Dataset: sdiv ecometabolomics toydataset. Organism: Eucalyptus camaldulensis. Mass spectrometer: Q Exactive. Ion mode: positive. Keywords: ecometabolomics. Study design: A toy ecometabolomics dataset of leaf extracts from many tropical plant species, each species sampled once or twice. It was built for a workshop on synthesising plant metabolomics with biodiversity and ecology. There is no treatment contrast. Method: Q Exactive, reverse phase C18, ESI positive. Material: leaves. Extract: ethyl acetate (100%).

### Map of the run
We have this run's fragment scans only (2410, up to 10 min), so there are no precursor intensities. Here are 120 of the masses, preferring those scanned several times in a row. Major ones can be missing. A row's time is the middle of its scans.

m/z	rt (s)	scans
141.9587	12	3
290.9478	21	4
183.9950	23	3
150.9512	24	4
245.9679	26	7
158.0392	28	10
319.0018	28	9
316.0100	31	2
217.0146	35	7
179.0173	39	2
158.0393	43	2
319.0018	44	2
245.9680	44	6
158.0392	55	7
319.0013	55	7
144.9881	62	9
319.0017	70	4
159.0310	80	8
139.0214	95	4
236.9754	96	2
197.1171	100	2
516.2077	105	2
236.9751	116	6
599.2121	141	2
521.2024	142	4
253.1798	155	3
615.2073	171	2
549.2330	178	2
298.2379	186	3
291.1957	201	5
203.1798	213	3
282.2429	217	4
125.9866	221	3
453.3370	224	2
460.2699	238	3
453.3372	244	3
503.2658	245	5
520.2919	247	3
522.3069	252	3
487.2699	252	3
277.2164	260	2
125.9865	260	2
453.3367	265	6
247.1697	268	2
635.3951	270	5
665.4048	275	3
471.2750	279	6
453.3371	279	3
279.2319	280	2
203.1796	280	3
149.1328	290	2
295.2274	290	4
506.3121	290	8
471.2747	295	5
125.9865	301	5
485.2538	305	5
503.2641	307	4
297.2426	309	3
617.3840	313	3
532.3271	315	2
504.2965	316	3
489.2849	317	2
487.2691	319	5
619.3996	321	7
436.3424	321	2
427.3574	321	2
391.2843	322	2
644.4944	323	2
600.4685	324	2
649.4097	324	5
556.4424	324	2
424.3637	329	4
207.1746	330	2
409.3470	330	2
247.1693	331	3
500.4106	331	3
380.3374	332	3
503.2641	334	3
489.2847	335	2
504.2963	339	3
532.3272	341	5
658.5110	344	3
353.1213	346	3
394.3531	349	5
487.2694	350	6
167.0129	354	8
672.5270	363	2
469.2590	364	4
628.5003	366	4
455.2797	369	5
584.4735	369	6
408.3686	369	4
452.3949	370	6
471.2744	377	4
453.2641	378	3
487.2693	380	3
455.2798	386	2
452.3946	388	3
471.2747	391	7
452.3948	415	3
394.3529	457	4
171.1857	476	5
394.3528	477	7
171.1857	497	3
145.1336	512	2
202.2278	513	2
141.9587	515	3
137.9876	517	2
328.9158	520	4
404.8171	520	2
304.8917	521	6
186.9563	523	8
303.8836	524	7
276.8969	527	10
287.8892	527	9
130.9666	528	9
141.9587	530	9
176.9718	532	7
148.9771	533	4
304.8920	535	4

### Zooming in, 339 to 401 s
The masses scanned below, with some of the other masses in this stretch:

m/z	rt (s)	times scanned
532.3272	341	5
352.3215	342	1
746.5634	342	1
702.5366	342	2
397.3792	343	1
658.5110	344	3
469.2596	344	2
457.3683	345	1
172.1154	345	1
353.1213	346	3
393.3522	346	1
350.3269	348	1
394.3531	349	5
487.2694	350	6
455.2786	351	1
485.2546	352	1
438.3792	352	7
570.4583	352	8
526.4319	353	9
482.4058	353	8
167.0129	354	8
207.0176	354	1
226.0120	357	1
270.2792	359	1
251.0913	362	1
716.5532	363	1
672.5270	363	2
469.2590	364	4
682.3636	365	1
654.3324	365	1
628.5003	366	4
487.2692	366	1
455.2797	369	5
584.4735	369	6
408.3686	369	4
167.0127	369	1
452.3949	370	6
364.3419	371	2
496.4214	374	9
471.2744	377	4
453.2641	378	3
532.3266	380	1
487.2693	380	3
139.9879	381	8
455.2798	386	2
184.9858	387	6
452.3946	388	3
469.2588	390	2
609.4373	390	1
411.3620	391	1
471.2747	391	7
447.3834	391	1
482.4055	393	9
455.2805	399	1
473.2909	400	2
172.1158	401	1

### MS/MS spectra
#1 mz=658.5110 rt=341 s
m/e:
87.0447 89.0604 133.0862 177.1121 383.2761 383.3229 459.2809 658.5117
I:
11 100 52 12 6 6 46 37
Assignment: Ion C33H72NO11+, likely [M+NH4]+ of C33H68O11; structure open. Class: Organooxygen compounds.
Ranked candidates for C33H68O11 [M+NH4]+:
C13-Alcohol-10-ethoxylate, CCCCCCCCCCCCCOCCOCCOCCOCCOCCOCCOCCOCCOCCOCCO: 0.23
CCCCCCCCCCCC(C)OCCOCCOCCOCCOCCOCCOCCOCCOCCOCCO: 0.20
CC(C)CCCCCCCCCCOCCOCCOCCOCCOCCOCCOCCOCCOCCOCCO: 0.05
not listed: 0.52
Annotated peaks:
m/z 87.0447 C4H7O2+
m/z 89.0604 C4H9O2+
m/z 133.0862 C6H13O3+
m/z 177.1121 C8H17O4+
m/z 459.2809 C20H43O11+
m/z 658.5117 C33H72NO11+ (precursor)

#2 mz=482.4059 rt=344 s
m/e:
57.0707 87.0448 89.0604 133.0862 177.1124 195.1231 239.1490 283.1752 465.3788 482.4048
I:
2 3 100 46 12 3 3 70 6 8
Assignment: Ion C25H56NO7+, likely [M+NH4]+ of C25H52O7; structure open.
Ranked candidates for C25H52O7 [M+NH4]+:
CCCCCCCCCCCCCOCCOCCOCCOCCOCCOCCO: 0.28
CCCCCCCCCCCC(C)OCCOCCOCCOCCOCCOCCO (in silico): 0.06
not listed: 0.66
Annotated peaks:
m/z 283.1752 C12H27O7+
m/z 465.3788 C25H53O7+
m/z 482.4048 C25H56NO7+ (precursor)

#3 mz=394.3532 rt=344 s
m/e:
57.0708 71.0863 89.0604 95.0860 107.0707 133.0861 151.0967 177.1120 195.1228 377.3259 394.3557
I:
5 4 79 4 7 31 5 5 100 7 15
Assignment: Ion C21H48NO5+, likely [M+NH4]+ of C21H44O5; structure open.
Ranked candidates for C21H44O5 [M+NH4]+:
2-[2-[2-(2-tridecoxyethoxy)ethoxy]ethoxy]ethanol, CCCCCCCCCCCCCOCCOCCOCCOCCO: 0.09
2-[2-[2-(2-tridecan-7-yloxyethoxy)ethoxy]ethoxy]ethanol, CCCCCCC(CCCCCC)OCCOCCOCCOCCO: 0.06
CCCCCCCCCCCC(C)OCCOCCOCCOCCO (in silico): 0.04
not listed: 0.81
Annotated peaks:
m/z 57.0708 C4H9+
m/z 95.0860 C7H11+
m/z 107.0707 C4H11O3+
m/z 151.0967 C6H15O4+
m/z 195.1228 C8H19O5+
m/z 377.3259 C21H45O5+
m/z 394.3557 C21H48NO5+ (precursor)

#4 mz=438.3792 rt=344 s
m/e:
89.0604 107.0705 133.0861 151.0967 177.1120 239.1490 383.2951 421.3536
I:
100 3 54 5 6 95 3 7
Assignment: Ion C23H52NO6+, likely [M+NH4]+ of C23H48O6; structure open.
Ranked candidates for C23H48O6 [M+NH4]+:
2-[2-[2-[2-(2-tridecoxyethoxy)ethoxy]ethoxy]ethoxy]ethanol, CCCCCCCCCCCCCOCCOCCOCCOCCOCCO: 0.20
CCCCCCCCCCCC(C)OCCOCCOCCOCCOCCO (in silico): 0.11
not listed: 0.69
Annotated peaks:
m/z 151.0967 C6H15O4+
m/z 239.1490 C10H23O6+
m/z 421.3536 C23H49O6+

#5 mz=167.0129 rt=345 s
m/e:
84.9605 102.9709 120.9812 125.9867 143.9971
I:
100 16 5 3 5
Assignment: Reads as inorganic or metal-containing ion.

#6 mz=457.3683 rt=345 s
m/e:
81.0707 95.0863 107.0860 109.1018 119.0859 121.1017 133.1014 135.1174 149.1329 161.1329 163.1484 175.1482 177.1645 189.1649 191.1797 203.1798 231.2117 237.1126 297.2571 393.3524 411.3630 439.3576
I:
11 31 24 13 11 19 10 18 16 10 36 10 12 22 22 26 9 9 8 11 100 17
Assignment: Ion C30H49O3+, likely [M+H]+ of C30H48O3; structure open. Class: Prenol lipids.
Annotated peaks:
m/z 81.0707 C6H9+
m/z 95.0863 C7H11+
m/z 107.0860 C8H11+
m/z 109.1018 C8H13+
m/z 119.0859 C9H11+
m/z 121.1017 C9H13+
m/z 133.1014 C10H13+
m/z 135.1174 C10H15+
m/z 149.1329 C11H17+
m/z 161.1329 C12H17+
m/z 163.1484 C12H19+
m/z 175.1482 C13H19+
m/z 177.1645 C13H21+
m/z 189.1649 C14H21+
m/z 191.1797 C14H23+
m/z 203.1798 C15H23+
m/z 231.2117 C17H27+
m/z 297.2571 C22H33+
m/z 393.3524 C29H45+
m/z 411.3630 C29H47O+
m/z 439.3576 C30H47O2+

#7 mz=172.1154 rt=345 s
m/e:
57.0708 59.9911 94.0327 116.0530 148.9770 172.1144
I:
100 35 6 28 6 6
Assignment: Ion C9H18NS+, likely [M+H]+ of C9H17NS; structure open. Class: Isothiocyanates.
Ranked candidates for C9H17NS [M+H]+:
2-isothiocyanato-2,4,4-trimethylpentane, CC(C)(C)CC(C)(C)N=C=S: 0.11
CC(C)CCCCCN=C=S (in silico): 0.05
1-isothiocyanato-2,4,4-trimethylpentane, CC(CN=C=S)CC(C)(C)C: 0.05
not listed: 0.79
Annotated peaks:
m/z 57.0708 C4H9+
m/z 59.9911 CH2NS+
m/z 116.0530 C5H10NS+
m/z 172.1144 C9H18NS+ (precursor)

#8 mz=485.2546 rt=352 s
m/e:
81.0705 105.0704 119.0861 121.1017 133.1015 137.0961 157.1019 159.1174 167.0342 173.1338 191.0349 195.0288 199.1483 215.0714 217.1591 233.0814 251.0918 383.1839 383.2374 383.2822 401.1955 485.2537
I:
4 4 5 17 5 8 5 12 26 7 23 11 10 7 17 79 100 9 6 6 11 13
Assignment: Composition C28H37O7+; not identified further.
Annotated peaks:
m/z 81.0705 C6H9+
m/z 105.0704 C8H9+
m/z 119.0861 C9H11+
m/z 121.1017 C9H13+
m/z 133.1015 C10H13+
m/z 137.0961 C9H13O+
m/z 157.1019 C12H13+
m/z 159.1174 C12H15+
m/z 167.0342 C8H7O4+
m/z 173.1338 C13H17+
m/z 191.0349 C10H7O4+
m/z 195.0288 C9H7O5+
m/z 199.1483 C15H19+
m/z 215.0714 C13H11O3+
m/z 217.1591 C15H21O+
m/z 233.0814 C13H13O4+
m/z 251.0918 C13H15O5+
m/z 401.1955 C23H29O6+
m/z 485.2537 C28H37O7+ (precursor)

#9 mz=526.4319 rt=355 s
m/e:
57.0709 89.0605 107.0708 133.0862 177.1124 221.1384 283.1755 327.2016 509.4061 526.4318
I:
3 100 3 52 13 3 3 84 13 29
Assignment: Ion C27H60NO8+, likely [M+NH4]+ of C27H56O8; structure open. Class: Organooxygen compounds.
Ranked candidates for C27H56O8 [M+NH4]+:
CCCCCCCCCCCCCOCCOCCOCCOCCOCCOCCOCCO: 0.19
CCCCCCCCCCCC(C)OCCOCCOCCOCCOCCOCCOCCO (in silico): 0.10
not listed: 0.71
Annotated peaks:
m/z 327.2016 C14H31O8+
m/z 509.4061 C27H57O8+
m/z 526.4318 C27H60NO8+ (precursor)

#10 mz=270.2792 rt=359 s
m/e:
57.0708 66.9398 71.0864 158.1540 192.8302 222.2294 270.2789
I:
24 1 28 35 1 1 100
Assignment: Ion C17H36NO+, likely [M+H]+ of C17H35NO; structure open.
Ranked candidates for C17H35NO [M+H]+:
N,N-bis(2-ethylhexyl)formamide, CCCCC(CC)CN(C=O)CC(CC)CCCC: 0.28
N,N-dioctylformamide, CCCCCCCCN(C=O)CCCCCCCC: 0.06
N-octylnonanamide, CCCCCCCCNC(=O)CCCCCCCC: 0.04
not listed: 0.62
Annotated peaks:
m/z 57.0708 C4H9+
m/z 71.0864 C5H11+
m/z 158.1540 C9H20NO+
m/z 270.2789 C17H36NO+ (precursor)

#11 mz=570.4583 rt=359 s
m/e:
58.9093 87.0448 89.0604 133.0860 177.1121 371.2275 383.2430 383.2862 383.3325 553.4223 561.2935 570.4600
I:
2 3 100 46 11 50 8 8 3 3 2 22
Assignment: Ion C29H64NO9+, likely [M+NH4]+ of C29H60O9; structure open. Class: Organooxygen compounds.
Ranked candidates for C29H60O9 [M+NH4]+:
CCCCCCCCCCCC(C)OCCOCCOCCOCCOCCOCCOCCOCCO: 0.26
CCCCCCCCCCCCCOCCOCCOCCOCCOCCOCCOCCOCCO: 0.14
CCCCCCCCCCC(CC)OCCOCCOCCOCCOCCOCCOCCOCCO (in silico): 0.04
CCCCCCC(CCCCCC)OCCOCCOCCOCCOCCOCCOCCOCCO (in silico): 0.03
not listed: 0.53
Annotated peaks:
m/z 89.0604 C4H9O2+
m/z 133.0860 C6H13O3+
m/z 177.1121 C8H17O4+
m/z 371.2275 C16H35O9+
m/z 570.4600 C29H64NO9+ (precursor)

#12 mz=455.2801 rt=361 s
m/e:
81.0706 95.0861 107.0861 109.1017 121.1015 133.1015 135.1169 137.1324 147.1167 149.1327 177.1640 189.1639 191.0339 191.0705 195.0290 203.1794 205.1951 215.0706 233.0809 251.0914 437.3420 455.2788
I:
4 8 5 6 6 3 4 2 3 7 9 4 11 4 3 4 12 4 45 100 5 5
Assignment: Composition C28H39O5+; not identified further. Class: Prenol lipids.
Ranked candidates for C28H38O5 [M+H]+:
CC1=CC2C(CCC3(C)Oc4c(c(O)c(C=O)c(O)c4C(=O)CC(C)C)CC3CC1)C2(C)C: 0.08
Euglobal IVa, CC1=CCCC2(C)Oc3c(C=O)c(O)c(C=O)c(O)c3C(CC(C)C)C2C2C(CC1)C2(C)C: 0.06
Macrocarpal C, C=C1CCC2C(C3C1CCC3(C)C(CC(C)C)c1c(O)c(C=O)c(O)c(C=O)c1O)C2(C)C: 0.05
C=C(C)C1C=C2C(C)CCC(Cc3c(O)c(C=O)c(O)c(C(=O)CC(C)C)c3O)C2(C)CC1: 0.04
not listed: 0.77
Annotated peaks:
m/z 95.0861 C7H11+
m/z 107.0861 C8H11+
m/z 109.1017 C8H13+
m/z 121.1015 C9H13+
m/z 149.1327 C11H17+
m/z 177.1640 C13H21+
m/z 191.0339 C10H7O4+
m/z 203.1794 C15H23+
m/z 205.1951 C15H25+
m/z 233.0809 C13H13O4+
m/z 251.0914 C13H15O5+
m/z 455.2788 C28H39O5+ (precursor)

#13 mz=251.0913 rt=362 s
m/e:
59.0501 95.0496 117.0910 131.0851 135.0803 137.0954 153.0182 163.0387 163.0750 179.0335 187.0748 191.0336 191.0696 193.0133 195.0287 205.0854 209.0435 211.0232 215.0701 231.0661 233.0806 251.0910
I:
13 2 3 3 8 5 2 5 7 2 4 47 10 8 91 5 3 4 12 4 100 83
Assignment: Composition C13H15O5+; not identified further.
Annotated peaks:
m/z 59.0501 C3H7O+
m/z 135.0803 C9H11O+
m/z 137.0954 C9H13O+
m/z 163.0387 C9H7O3+
m/z 163.0750 C10H11O2+
m/z 187.0748 C12H11O2+
m/z 191.0336 C10H7O4+
m/z 193.0133 C9H5O5+
m/z 195.0287 C9H7O5+
m/z 215.0701 C13H11O3+
m/z 233.0806 C13H13O4+
m/z 251.0910 C13H15O5+ (precursor)

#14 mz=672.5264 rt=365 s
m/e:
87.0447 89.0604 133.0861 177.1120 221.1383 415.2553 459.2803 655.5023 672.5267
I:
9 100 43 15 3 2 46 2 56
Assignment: Ion C34H74NO11+, likely [M+NH4]+ of C34H70O11; structure open. Class: Organooxygen compounds.
Ranked candidates for C34H70O11 [M+NH4]+:
CCCCCCCCCCCCCCOCCOCCOCCOCCOCCOCCOCCOCCOCCOCCO: 0.28
CCCCCCCCCCCCC(C)OCCOCCOCCOCCOCCOCCOCCOCCOCCOCCO (in silico): 0.05
not listed: 0.67
Annotated peaks:
m/z 87.0447 C4H7O2+
m/z 89.0604 C4H9O2+
m/z 133.0861 C6H13O3+
m/z 177.1120 C8H17O4+
m/z 459.2803 C20H43O11+
m/z 672.5267 C34H74NO11+ (precursor)

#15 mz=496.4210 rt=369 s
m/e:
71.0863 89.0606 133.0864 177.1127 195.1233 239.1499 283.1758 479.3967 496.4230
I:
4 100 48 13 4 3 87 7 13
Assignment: Ion C26H58NO7+, likely [M+NH4]+ of C26H54O7; structure open. Class: Organooxygen compounds.
Annotated peaks:
m/z 283.1758 C12H27O7+
m/z 479.3967 C26H55O7+
m/z 496.4230 C26H58NO7+ (precursor)

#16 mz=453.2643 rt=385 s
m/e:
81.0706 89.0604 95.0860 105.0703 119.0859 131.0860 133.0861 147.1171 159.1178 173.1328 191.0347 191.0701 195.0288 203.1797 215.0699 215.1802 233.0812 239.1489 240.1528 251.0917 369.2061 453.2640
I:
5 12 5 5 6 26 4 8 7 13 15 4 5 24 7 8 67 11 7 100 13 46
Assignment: Composition C28H37O5+; not identified further.
Annotated peaks:
m/z 81.0706 C6H9+
m/z 95.0860 C7H11+
m/z 105.0703 C8H9+
m/z 119.0859 C9H11+
m/z 131.0860 C10H11+
m/z 147.1171 C11H15+
m/z 159.1178 C12H15+
m/z 173.1328 C13H17+
m/z 191.0347 C10H7O4+
m/z 191.0701 C11H11O3+
m/z 195.0288 C9H7O5+
m/z 203.1797 C15H23+
m/z 215.0699 C13H11O3+
m/z 215.1802 C16H23+
m/z 233.0812 C13H13O4+
m/z 251.0917 C13H15O5+
m/z 369.2061 C23H29O4+
m/z 453.2640 C28H37O5+ (precursor)

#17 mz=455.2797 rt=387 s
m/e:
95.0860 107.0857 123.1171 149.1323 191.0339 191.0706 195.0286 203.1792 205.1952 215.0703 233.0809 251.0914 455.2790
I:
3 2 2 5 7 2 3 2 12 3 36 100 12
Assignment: Composition C28H39O5+; not identified further. Class: Prenol lipids.
Annotated peaks:
m/z 149.1323 C11H17+
m/z 191.0339 C10H7O4+
m/z 205.1952 C15H25+
m/z 233.0809 C13H13O4+
m/z 251.0914 C13H15O5+
m/z 455.2790 C28H39O5+ (precursor)

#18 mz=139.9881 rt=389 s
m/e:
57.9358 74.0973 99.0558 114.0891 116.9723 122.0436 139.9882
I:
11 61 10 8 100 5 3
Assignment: Reads as inorganic or metal-containing ion. This scan alone may not settle the call.

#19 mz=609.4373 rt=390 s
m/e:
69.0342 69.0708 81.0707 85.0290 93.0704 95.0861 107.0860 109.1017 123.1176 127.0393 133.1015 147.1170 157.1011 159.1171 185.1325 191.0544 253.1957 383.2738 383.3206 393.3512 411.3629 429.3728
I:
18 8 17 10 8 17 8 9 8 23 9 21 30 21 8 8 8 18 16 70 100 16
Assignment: Ion C35H61O8+, likely [M+H]+ of C35H60O8; structure open. Class: Steroids and steroid derivatives.
Annotated peaks:
m/z 69.0342 C4H5O+
m/z 69.0708 C5H9+
m/z 81.0707 C6H9+
m/z 85.0290 C4H5O2+
m/z 93.0704 C7H9+
m/z 95.0861 C7H11+
m/z 107.0860 C8H11+
m/z 109.1017 C8H13+
m/z 123.1176 C9H15+
m/z 127.0393 C6H7O3+
m/z 133.1015 C10H13+
m/z 147.1170 C11H15+
m/z 157.1011 C12H13+
m/z 159.1171 C12H15+
m/z 185.1325 C14H17+
m/z 253.1957 C19H25+
m/z 411.3629 C29H47O+
m/z 429.3728 C29H49O2+

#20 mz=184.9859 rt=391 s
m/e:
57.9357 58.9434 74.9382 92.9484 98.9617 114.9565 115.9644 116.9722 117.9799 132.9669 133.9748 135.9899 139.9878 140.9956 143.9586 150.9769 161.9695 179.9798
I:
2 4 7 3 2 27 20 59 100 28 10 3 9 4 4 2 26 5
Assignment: Reads as inorganic or metal-containing ion.

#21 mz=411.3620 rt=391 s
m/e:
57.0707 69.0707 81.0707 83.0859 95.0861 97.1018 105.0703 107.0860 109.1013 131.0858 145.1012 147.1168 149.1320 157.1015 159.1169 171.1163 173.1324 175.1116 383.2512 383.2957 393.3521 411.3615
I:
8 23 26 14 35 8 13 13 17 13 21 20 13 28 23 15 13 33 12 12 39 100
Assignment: Composition C29H47O+; not identified further. Class: Steroids and steroid derivatives.
Annotated peaks:
m/z 57.0707 C4H9+
m/z 69.0707 C5H9+
m/z 81.0707 C6H9+
m/z 83.0859 C6H11+
m/z 95.0861 C7H11+
m/z 97.1018 C7H13+
m/z 105.0703 C8H9+
m/z 107.0860 C8H11+
m/z 109.1013 C8H13+
m/z 131.0858 C10H11+
m/z 145.1012 C11H13+
m/z 147.1168 C11H15+
m/z 149.1320 C11H17+
m/z 157.1015 C12H13+
m/z 159.1169 C12H15+
m/z 171.1163 C13H15+
m/z 173.1324 C13H17+
m/z 175.1116 C12H15O+
m/z 393.3521 C29H45+
m/z 411.3615 C29H47O+ (precursor)

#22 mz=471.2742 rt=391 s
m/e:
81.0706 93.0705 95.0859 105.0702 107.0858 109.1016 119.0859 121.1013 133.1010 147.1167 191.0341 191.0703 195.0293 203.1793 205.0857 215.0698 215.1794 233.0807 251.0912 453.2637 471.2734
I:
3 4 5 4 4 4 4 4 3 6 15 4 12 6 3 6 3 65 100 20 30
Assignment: Ion C28H39O6+, likely [M+H]+ of C28H38O6; structure open.
Annotated peaks:
m/z 95.0859 C7H11+
m/z 105.0702 C8H9+
m/z 121.1013 C9H13+
m/z 147.1167 C11H15+
m/z 191.0341 C10H7O4+
m/z 195.0293 C9H7O5+
m/z 203.1793 C15H23+
m/z 215.0698 C13H11O3+
m/z 233.0807 C13H13O4+
m/z 251.0912 C13H15O5+
m/z 453.2637 C28H37O5+
m/z 471.2734 C28H39O6+ (precursor)

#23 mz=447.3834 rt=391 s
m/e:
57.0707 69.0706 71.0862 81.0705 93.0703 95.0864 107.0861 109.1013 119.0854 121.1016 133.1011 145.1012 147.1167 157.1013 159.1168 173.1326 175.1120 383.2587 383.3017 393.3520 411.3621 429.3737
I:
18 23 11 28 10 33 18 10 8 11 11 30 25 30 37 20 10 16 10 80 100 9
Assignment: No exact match. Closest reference: cholestan-6-oxo-3,5-diol (LMST01010126), CC(C)CCCC(C)C1CCC2C3CC(=O)C4(O)CC(O)CCC4(C)C3CCC12C ([M+H]+ 419.3520), shifted by +28.0313 (+C2H4). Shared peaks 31, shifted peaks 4. Ion C29H51O3+, neutral C29H50O3. Treat the relationship as a lead only.
Annotated peaks:
m/z 57.0707 C4H9+
m/z 69.0706 C5H9+
m/z 71.0862 C5H11+
m/z 81.0705 C6H9+
m/z 93.0703 C7H9+
m/z 95.0864 C7H11+
m/z 107.0861 C8H11+
m/z 109.1013 C8H13+
m/z 119.0854 C9H11+
m/z 121.1016 C9H13+
m/z 133.1011 C10H13+
m/z 145.1012 C11H13+
m/z 147.1167 C11H15+
m/z 157.1013 C12H13+
m/z 159.1168 C12H15+
m/z 173.1326 C13H17+
m/z 175.1120 C12H15O+
m/z 393.3520 C29H45+
m/z 411.3621 C29H47O+
m/z 429.3737 C29H49O2+

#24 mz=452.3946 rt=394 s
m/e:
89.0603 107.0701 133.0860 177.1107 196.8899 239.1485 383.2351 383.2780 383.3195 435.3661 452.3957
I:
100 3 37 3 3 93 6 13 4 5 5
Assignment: [M+NH4]+ of C24H50O6; probably CCCCCCCCCCCCCCOCCOCCOCCOCCOCCO or a near isomer. Class: Organooxygen compounds.
Annotated peaks:
m/z 239.1485 C10H23O6+
m/z 452.3957 C24H54NO6+ (precursor)

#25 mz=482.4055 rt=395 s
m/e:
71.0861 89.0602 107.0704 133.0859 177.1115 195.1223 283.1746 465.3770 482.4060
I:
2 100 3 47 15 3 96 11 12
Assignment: Ion C25H56NO7+, likely [M+NH4]+ of C25H52O7; structure open. Class: Organooxygen compounds.
Ranked candidates for C25H52O7 [M+NH4]+:
CCCCCCCCCCCCCOCCOCCOCCOCCOCCOCCO: 0.28
CCCCCCCCCCCC(C)OCCOCCOCCOCCOCCOCCO (in silico): 0.06
not listed: 0.66
Annotated peaks:
m/z 283.1746 C12H27O7+
m/z 482.4060 C25H56NO7+ (precursor)

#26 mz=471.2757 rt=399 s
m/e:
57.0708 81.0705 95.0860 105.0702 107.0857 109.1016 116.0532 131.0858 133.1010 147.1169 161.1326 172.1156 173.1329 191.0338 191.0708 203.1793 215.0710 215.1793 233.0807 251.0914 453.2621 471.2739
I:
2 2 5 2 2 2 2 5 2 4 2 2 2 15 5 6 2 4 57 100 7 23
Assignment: Ion C28H39O6+, likely [M+H]+ of C28H38O6; structure open.
Annotated peaks:
m/z 95.0860 C7H11+
m/z 131.0858 C10H11+
m/z 147.1169 C11H15+
m/z 191.0338 C10H7O4+
m/z 191.0708 C11H11O3+
m/z 203.1793 C15H23+
m/z 215.1793 C16H23+
m/z 233.0807 C13H13O4+
m/z 251.0914 C13H15O5+
m/z 471.2739 C28H39O6+ (precursor)

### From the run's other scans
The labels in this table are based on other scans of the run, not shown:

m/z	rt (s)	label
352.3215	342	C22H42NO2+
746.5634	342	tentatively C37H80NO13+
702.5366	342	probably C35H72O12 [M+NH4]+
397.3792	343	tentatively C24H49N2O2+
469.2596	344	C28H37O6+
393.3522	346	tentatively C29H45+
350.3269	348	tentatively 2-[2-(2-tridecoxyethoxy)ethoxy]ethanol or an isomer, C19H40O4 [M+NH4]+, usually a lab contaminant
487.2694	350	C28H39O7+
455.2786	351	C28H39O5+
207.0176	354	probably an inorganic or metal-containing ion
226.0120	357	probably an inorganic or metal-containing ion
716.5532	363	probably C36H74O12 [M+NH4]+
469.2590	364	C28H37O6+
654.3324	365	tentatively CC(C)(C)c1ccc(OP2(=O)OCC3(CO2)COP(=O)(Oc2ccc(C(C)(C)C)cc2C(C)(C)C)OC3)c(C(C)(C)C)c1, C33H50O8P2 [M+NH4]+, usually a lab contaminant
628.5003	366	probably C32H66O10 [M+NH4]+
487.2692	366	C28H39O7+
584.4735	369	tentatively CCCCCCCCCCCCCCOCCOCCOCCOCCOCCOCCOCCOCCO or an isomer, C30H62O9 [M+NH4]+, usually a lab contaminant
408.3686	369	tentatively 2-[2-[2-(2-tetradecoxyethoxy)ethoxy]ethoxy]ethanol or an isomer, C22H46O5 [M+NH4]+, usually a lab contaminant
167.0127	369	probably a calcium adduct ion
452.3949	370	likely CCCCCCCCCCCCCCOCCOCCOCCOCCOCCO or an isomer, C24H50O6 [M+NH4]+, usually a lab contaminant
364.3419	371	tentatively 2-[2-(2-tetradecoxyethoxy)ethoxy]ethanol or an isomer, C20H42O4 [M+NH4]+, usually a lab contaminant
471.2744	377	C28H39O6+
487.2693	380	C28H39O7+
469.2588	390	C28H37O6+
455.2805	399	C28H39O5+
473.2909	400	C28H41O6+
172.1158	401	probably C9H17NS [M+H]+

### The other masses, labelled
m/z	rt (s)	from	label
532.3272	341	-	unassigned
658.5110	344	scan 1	probably C33H68O11 [M+NH4]+
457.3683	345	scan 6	probably C30H48O3 [M+H]+
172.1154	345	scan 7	probably C9H17NS [M+H]+
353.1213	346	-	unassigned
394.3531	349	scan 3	probably C21H44O5 [M+NH4]+
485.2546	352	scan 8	C28H37O7+
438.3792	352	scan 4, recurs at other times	probably C23H48O6 [M+NH4]+ (perhaps background, or a peak's tail)
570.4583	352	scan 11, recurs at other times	probably C29H60O9 [M+NH4]+ (perhaps background, or a peak's tail)
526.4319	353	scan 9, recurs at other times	probably C27H56O8 [M+NH4]+ (perhaps background, or a peak's tail)
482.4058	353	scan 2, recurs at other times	probably C25H52O7 [M+NH4]+ (perhaps background, or a peak's tail)
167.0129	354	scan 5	probably an inorganic or metal-containing ion
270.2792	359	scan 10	probably C17H35NO [M+H]+
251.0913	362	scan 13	C13H15O5+
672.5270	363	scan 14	probably C34H70O11 [M+NH4]+
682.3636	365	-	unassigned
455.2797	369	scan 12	C28H39O5+
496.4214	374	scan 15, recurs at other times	probably C26H54O7 [M+NH4]+ (perhaps background, or a peak's tail)
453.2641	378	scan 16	C28H37O5+
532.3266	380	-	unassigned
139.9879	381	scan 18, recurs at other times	probably an inorganic or metal-containing ion (perhaps background, or a peak's tail)
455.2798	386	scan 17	C28H39O5+
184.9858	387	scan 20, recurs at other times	probably an inorganic or metal-containing ion (perhaps background, or a peak's tail)
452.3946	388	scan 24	likely CCCCCCCCCCCCCCOCCOCCOCCOCCOCCO or an isomer, C24H50O6 [M+NH4]+, usually a lab contaminant
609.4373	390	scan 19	probably C35H60O8 [M+H]+
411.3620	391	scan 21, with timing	probably [M+H-2H2O]+ of the molecule that gives 447.3834 (C29H50O3)
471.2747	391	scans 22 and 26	probably C28H38O6 [M+H]+
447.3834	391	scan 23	probably C29H50O3 [M+H]+
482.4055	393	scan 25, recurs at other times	probably C25H52O7 [M+NH4]+ (perhaps background, or a peak's tail)

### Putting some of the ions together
- At 391 s, 2 masses probably come from one molecule, C29H50O3: 447.3834 [M+H]+ and 411.3620 [M+H-2H2O]+.